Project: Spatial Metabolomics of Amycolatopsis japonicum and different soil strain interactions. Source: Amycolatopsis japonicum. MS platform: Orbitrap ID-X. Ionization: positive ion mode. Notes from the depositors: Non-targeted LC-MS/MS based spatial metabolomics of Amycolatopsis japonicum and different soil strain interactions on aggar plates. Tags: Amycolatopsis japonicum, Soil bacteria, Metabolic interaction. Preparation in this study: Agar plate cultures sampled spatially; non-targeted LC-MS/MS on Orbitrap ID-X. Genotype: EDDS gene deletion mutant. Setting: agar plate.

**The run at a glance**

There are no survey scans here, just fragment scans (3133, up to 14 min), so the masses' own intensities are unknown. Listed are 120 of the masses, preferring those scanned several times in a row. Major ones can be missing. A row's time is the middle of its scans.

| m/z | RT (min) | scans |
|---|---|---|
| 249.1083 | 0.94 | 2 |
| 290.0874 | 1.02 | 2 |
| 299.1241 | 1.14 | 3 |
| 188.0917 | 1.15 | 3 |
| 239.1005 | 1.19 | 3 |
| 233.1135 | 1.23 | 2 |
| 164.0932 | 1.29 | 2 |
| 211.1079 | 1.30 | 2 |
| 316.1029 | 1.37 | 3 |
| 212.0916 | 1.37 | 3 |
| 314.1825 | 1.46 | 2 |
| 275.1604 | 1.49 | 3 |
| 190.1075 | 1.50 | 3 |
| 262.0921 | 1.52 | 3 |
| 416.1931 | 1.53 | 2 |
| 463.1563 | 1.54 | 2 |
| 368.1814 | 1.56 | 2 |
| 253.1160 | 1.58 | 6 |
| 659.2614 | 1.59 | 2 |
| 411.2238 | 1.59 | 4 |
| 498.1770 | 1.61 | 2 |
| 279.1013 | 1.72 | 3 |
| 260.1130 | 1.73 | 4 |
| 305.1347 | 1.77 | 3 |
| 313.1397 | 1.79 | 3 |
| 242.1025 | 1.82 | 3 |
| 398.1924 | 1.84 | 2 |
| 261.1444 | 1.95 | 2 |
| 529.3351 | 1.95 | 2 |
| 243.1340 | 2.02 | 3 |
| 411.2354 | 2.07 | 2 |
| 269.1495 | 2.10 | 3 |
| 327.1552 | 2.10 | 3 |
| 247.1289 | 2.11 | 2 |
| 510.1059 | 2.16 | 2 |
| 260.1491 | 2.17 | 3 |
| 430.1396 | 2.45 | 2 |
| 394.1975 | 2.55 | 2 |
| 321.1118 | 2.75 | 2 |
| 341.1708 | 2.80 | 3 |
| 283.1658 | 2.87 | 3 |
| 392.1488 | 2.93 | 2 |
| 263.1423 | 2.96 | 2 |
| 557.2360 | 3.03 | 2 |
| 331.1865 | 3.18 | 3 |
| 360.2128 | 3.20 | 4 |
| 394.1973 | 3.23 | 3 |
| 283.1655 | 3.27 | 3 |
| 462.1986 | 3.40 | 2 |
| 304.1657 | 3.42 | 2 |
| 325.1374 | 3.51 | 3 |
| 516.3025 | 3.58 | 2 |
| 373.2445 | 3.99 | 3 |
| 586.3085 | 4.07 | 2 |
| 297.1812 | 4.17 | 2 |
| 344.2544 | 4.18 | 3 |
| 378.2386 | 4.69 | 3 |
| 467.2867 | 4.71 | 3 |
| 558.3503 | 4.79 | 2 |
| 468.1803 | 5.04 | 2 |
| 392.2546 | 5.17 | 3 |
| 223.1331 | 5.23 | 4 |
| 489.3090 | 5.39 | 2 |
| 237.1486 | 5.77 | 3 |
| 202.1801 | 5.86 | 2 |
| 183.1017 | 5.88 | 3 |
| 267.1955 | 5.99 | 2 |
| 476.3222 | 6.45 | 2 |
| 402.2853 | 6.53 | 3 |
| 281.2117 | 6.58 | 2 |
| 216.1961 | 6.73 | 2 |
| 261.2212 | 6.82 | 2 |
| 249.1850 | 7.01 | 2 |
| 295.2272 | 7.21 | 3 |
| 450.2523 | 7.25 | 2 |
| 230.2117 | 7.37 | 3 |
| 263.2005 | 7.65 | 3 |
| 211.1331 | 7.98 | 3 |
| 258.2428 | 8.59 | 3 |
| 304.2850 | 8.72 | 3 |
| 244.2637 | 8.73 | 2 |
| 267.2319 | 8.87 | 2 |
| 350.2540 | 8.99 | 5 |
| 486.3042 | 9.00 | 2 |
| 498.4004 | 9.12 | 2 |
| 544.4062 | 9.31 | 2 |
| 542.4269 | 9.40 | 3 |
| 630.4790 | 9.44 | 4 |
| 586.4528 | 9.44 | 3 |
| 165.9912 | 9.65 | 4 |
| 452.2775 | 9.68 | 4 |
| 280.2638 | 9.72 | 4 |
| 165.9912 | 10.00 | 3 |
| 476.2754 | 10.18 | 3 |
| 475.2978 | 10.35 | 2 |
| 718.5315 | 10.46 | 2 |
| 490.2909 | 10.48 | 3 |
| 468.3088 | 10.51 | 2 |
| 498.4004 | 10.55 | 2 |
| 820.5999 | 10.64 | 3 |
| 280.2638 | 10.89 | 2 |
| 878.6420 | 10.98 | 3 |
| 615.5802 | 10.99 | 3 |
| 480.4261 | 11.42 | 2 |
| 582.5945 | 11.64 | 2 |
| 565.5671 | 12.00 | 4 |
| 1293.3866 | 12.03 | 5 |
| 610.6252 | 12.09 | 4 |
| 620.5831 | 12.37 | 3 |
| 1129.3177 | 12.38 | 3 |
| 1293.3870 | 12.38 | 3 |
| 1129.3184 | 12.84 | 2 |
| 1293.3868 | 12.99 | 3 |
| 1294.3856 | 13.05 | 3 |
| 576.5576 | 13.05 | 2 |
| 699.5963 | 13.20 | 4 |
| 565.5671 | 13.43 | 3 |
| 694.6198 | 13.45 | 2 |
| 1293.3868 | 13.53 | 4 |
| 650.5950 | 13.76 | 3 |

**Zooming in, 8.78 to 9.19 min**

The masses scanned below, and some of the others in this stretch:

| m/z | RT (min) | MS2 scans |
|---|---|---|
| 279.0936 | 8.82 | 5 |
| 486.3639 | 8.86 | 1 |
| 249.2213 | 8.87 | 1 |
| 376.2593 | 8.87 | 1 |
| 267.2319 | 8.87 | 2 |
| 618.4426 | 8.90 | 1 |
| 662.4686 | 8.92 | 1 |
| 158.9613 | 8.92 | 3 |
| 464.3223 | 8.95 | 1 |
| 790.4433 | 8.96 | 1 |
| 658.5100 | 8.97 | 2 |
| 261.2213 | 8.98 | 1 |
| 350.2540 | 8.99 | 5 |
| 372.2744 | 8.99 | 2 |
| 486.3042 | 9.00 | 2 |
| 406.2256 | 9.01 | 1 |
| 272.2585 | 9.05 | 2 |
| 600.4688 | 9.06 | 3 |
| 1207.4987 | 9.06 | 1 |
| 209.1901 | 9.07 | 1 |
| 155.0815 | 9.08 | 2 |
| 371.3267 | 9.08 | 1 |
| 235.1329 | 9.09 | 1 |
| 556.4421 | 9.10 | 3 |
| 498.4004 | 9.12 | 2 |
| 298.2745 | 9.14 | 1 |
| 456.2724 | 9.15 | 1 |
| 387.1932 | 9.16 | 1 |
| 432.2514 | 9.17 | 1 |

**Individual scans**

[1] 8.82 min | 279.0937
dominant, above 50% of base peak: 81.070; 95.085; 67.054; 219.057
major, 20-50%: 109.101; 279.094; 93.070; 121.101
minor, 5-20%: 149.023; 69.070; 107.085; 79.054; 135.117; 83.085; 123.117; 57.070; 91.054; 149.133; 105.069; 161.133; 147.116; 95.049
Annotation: Composition C18H16OP+; not identified further.

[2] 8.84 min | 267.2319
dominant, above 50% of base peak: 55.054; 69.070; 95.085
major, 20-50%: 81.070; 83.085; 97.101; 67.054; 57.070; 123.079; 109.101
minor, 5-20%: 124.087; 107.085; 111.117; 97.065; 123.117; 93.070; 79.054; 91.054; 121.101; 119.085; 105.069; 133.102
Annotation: Tentatively the lipid FA 16:1;O methyl ester (C17H32O3, [M+H-H2O]+). (p = 0.52)

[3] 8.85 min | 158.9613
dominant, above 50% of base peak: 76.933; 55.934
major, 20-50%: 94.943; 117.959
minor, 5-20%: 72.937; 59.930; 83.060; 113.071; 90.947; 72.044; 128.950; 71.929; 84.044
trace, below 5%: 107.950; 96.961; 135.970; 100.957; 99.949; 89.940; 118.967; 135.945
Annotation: Likely salt cluster ion. (p = 0.80)

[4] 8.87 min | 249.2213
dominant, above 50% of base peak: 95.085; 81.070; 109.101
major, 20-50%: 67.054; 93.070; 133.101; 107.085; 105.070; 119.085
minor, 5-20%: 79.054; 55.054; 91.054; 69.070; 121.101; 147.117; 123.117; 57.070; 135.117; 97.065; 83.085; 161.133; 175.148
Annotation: Elutes with scan 2, and together they fit one molecule, C17H32O3, as [M+H-H2O]+ there and [M+H-2H2O]+ here. That would make the ion C17H29O+.

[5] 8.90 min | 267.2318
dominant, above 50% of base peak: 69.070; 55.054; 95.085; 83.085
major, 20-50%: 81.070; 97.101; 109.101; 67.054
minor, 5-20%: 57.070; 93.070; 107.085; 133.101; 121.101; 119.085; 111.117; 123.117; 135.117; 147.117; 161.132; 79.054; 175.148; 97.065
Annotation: Tentatively the lipid FA 16:1;O methyl ester (C17H32O3, [M+H-H2O]+). (p = 0.53)

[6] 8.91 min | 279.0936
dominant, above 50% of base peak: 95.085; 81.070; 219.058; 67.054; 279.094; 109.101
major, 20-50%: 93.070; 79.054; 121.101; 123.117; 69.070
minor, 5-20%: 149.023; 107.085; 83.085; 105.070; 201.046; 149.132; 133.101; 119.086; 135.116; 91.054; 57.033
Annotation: Mass differences fit C6H6 to 201.046. Composition C18H16OP+; not identified further.

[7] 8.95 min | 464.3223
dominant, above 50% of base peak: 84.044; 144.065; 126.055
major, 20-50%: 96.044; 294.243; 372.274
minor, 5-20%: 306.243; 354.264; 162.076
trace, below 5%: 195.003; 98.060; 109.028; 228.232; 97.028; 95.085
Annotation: Ion C23H46NO8+, likely [M+H]+ of C23H45NO8; structure open. (p = 0.95).
Ranked candidates for C23H45NO8 [M+H]+: CCCCCCCCCCCCCC(=O)NC1C(OCC(O)CO)OC(CO)C(O)C1O (in silico): 0.15 | something else: 0.85

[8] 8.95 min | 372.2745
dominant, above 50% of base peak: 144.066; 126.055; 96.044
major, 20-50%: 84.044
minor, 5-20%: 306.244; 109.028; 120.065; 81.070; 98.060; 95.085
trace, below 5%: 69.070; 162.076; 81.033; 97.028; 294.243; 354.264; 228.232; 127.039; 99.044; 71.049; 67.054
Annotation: Composition C20H38NO5+; not identified further. (p = 1.00) Likely class: Organooxygen compounds.

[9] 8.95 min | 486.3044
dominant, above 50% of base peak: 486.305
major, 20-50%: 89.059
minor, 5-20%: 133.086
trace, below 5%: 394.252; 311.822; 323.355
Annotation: Elutes with scan 7, and together they fit one molecule, C23H45NO8, as [M+H]+ there and [M+Na]+ here. That would make the ion C23H45NNaO8+.

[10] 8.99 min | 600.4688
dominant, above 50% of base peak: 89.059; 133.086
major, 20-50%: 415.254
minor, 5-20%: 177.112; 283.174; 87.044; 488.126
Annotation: [M+NH4]+ of C30H62O10; probably Polidocanol, CCCCCCCCCCCCOCCOCCOCCOCCOCCOCCOCCOCCOCCO or a near isomer. (p = 0.86)

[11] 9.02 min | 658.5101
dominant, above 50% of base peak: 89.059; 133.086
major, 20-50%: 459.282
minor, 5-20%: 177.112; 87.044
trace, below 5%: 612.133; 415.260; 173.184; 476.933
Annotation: Ion C33H72NO11+, likely [M+NH4]+ of C33H68O11; structure open. (p = 0.78). Likely class: Organooxygen compounds.
Ranked candidates for C33H68O11 [M+NH4]+: C13-Alcohol-10-ethoxylate, CCCCCCCCCCCCCOCCOCCOCCOCCOCCOCCOCCOCCOCCOCCO: 0.23 | CCCCCCCCCCCC(C)OCCOCCOCCOCCOCCOCCOCCOCCOCCOCCO: 0.20 | CC(C)CCCCCCCCCCOCCOCCOCCOCCOCCOCCOCCOCCOCCOCCO: 0.05 | something else: 0.52

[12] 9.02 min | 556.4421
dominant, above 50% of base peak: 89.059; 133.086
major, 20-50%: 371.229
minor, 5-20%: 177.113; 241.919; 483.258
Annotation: [M+NH4]+ of C28H58O9; probably Octaethylene glycol monododecyl ether, CCCCCCCCCCCCOCCOCCOCCOCCOCCOCCOCCOCCO or a near isomer. (p = 0.75)

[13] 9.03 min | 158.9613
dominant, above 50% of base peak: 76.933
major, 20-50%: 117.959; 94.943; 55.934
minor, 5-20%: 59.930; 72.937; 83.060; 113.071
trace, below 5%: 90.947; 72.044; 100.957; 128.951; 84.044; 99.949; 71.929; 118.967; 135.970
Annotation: Likely salt cluster ion. (p = 0.80)

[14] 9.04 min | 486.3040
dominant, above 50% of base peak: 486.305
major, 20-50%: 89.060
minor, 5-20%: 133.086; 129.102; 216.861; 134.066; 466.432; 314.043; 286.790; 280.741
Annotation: Comes out with scan 7, and the two masses fit one molecule, C23H45NO8, as [M+H]+ there and [M+Na]+ here. So this ion is probably C23H45NNaO8+.

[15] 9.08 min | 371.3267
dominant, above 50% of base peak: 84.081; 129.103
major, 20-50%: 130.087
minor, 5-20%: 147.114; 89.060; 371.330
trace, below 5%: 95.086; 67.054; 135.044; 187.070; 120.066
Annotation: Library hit: CCCCCCCCCCCCCCC(=O)NC(CCCCN)C(=O)O; C21H42N2O3; [M+H]+. Branching and double-bond position are not determined by this spectrum.

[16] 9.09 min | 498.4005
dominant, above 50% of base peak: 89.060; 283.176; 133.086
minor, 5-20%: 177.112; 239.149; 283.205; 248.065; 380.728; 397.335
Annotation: Best ion formula, uncertain: C25H56NO8+. (p = 0.67).
Ranked candidates for C25H52O8 [M+NH4]+: OCCCCCCCCCCCCCOCCOCCOCCOCCOCCOCCO (in silico): 0.09 | CCCCCCCCCCCC(O)COCCOCCOCCOCCOCCOCCO (in silico): 0.03 | something else: 0.88

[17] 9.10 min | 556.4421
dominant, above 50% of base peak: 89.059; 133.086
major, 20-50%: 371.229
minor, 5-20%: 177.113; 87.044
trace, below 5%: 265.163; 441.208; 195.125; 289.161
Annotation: [M+NH4]+ of C28H58O9; probably Octaethylene glycol monododecyl ether, CCCCCCCCCCCCOCCOCCOCCOCCOCCOCCOCCOCCO or a near isomer. (p = 0.74)

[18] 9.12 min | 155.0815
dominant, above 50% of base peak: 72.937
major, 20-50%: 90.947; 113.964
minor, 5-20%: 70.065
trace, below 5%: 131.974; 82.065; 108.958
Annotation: Best ion formula, uncertain: C7H11N2O2+. Some main peaks are unassigned, so the spectrum may be mixed.

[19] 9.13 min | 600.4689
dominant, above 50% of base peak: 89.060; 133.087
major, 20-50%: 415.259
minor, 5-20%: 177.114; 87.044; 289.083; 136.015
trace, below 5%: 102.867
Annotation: [M+NH4]+ of C30H62O10; a weak lead is Polidocanol, CCCCCCCCCCCCOCCOCCOCCOCCOCCOCCOCCOCCOCCO or something close to it. This scan alone may not settle the call. (p = 0.68)

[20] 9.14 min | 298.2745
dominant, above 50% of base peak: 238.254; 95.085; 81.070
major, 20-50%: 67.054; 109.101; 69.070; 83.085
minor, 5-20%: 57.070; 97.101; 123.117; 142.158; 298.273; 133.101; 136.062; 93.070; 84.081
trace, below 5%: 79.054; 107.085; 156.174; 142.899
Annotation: Composition C18H36NO2+; not identified further. (p = 1.00)

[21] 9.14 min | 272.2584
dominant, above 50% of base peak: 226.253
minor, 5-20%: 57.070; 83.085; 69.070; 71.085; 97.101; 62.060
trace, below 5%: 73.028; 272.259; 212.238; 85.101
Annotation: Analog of *NCC(=O)O with * = one 18:1 alkyl chain; mass difference -54.0470, -C4H6. Formula C16H33NO2, [M+H]+. The formula is firmer than the structure.

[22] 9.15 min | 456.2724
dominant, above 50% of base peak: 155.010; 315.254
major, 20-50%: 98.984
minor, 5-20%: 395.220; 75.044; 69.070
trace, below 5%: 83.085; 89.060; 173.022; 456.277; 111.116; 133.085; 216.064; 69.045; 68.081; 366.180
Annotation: Composition C20H43NO8P+; not identified further. (p = 1.00)

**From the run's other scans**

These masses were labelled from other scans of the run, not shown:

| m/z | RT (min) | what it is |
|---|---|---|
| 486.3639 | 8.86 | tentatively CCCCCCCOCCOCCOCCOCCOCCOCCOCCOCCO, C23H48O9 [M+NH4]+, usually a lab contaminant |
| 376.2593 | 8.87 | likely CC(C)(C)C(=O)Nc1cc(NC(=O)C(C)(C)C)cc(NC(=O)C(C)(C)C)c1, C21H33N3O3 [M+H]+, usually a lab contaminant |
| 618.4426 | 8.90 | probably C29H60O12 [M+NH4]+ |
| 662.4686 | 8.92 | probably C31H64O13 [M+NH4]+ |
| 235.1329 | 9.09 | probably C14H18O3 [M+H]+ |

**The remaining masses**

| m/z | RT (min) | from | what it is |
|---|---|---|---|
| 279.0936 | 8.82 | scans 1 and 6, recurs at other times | probably C18H16OP+ (perhaps background, or a peak's tail) |
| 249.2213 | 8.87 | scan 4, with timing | probably [M+H-2H2O]+ of the molecule that gives 267.2319 (tentatively FA 16:1;O methyl ester) |
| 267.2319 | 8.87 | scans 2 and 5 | tentatively FA 16:1;O methyl ester, C17H32O3 [M+H-H2O]+ |
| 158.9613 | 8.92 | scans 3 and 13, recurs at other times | probably a salt cluster ion (perhaps background, or a peak's tail) |
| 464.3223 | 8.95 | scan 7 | probably C23H45NO8 [M+H]+ |
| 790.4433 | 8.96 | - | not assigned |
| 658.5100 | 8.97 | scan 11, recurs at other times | probably C33H68O11 [M+NH4]+ (perhaps background, or a peak's tail) |
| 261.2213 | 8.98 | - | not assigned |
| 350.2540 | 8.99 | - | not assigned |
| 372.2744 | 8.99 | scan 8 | C20H38NO5+ |
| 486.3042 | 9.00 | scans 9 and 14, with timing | probably [M+Na]+ of the molecule that gives 464.3223 (C23H45NO8) |
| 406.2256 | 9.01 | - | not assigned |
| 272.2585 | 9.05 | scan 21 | probably C16H33NO2 [M+H]+ |
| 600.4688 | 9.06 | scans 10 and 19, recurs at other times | likely Polidocanol or an isomer, C30H62O10 [M+NH4]+, usually a lab contaminant (perhaps background, or a peak's tail) |
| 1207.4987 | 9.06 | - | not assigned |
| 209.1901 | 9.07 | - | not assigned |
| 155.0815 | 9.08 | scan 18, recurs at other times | tentatively C7H11N2O2+ (the spectrum may be mixed) (perhaps background, or a peak's tail) |
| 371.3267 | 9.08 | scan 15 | putatively CCCCCCCCCCCCCCC(=O)NC(CCCCN)C(=O)O or an isomer, C21H42N2O3 [M+H]+ |
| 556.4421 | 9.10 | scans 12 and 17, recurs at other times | likely Octaethylene glycol monododecyl ether or an isomer, C28H58O9 [M+NH4]+, usually a lab contaminant (perhaps background, or a peak's tail) |
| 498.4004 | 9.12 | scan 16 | tentatively C25H56NO8+, in a PEG-type series, so probably a contaminant |
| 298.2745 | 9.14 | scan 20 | C18H36NO2+ |
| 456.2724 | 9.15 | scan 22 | C20H43NO8P+ |
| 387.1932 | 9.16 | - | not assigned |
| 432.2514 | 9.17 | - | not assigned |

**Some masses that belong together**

- At 8.87 min, 2 masses probably come from one molecule, tentatively FA 16:1;O methyl ester (C17H32O3): 267.2319 [M+H-H2O]+ and 249.2213 [M+H-2H2O]+.
- At 8.95 min, 2 masses probably come from one molecule, C23H45NO8: 464.3223 [M+H]+ and 486.3042 [M+Na]+.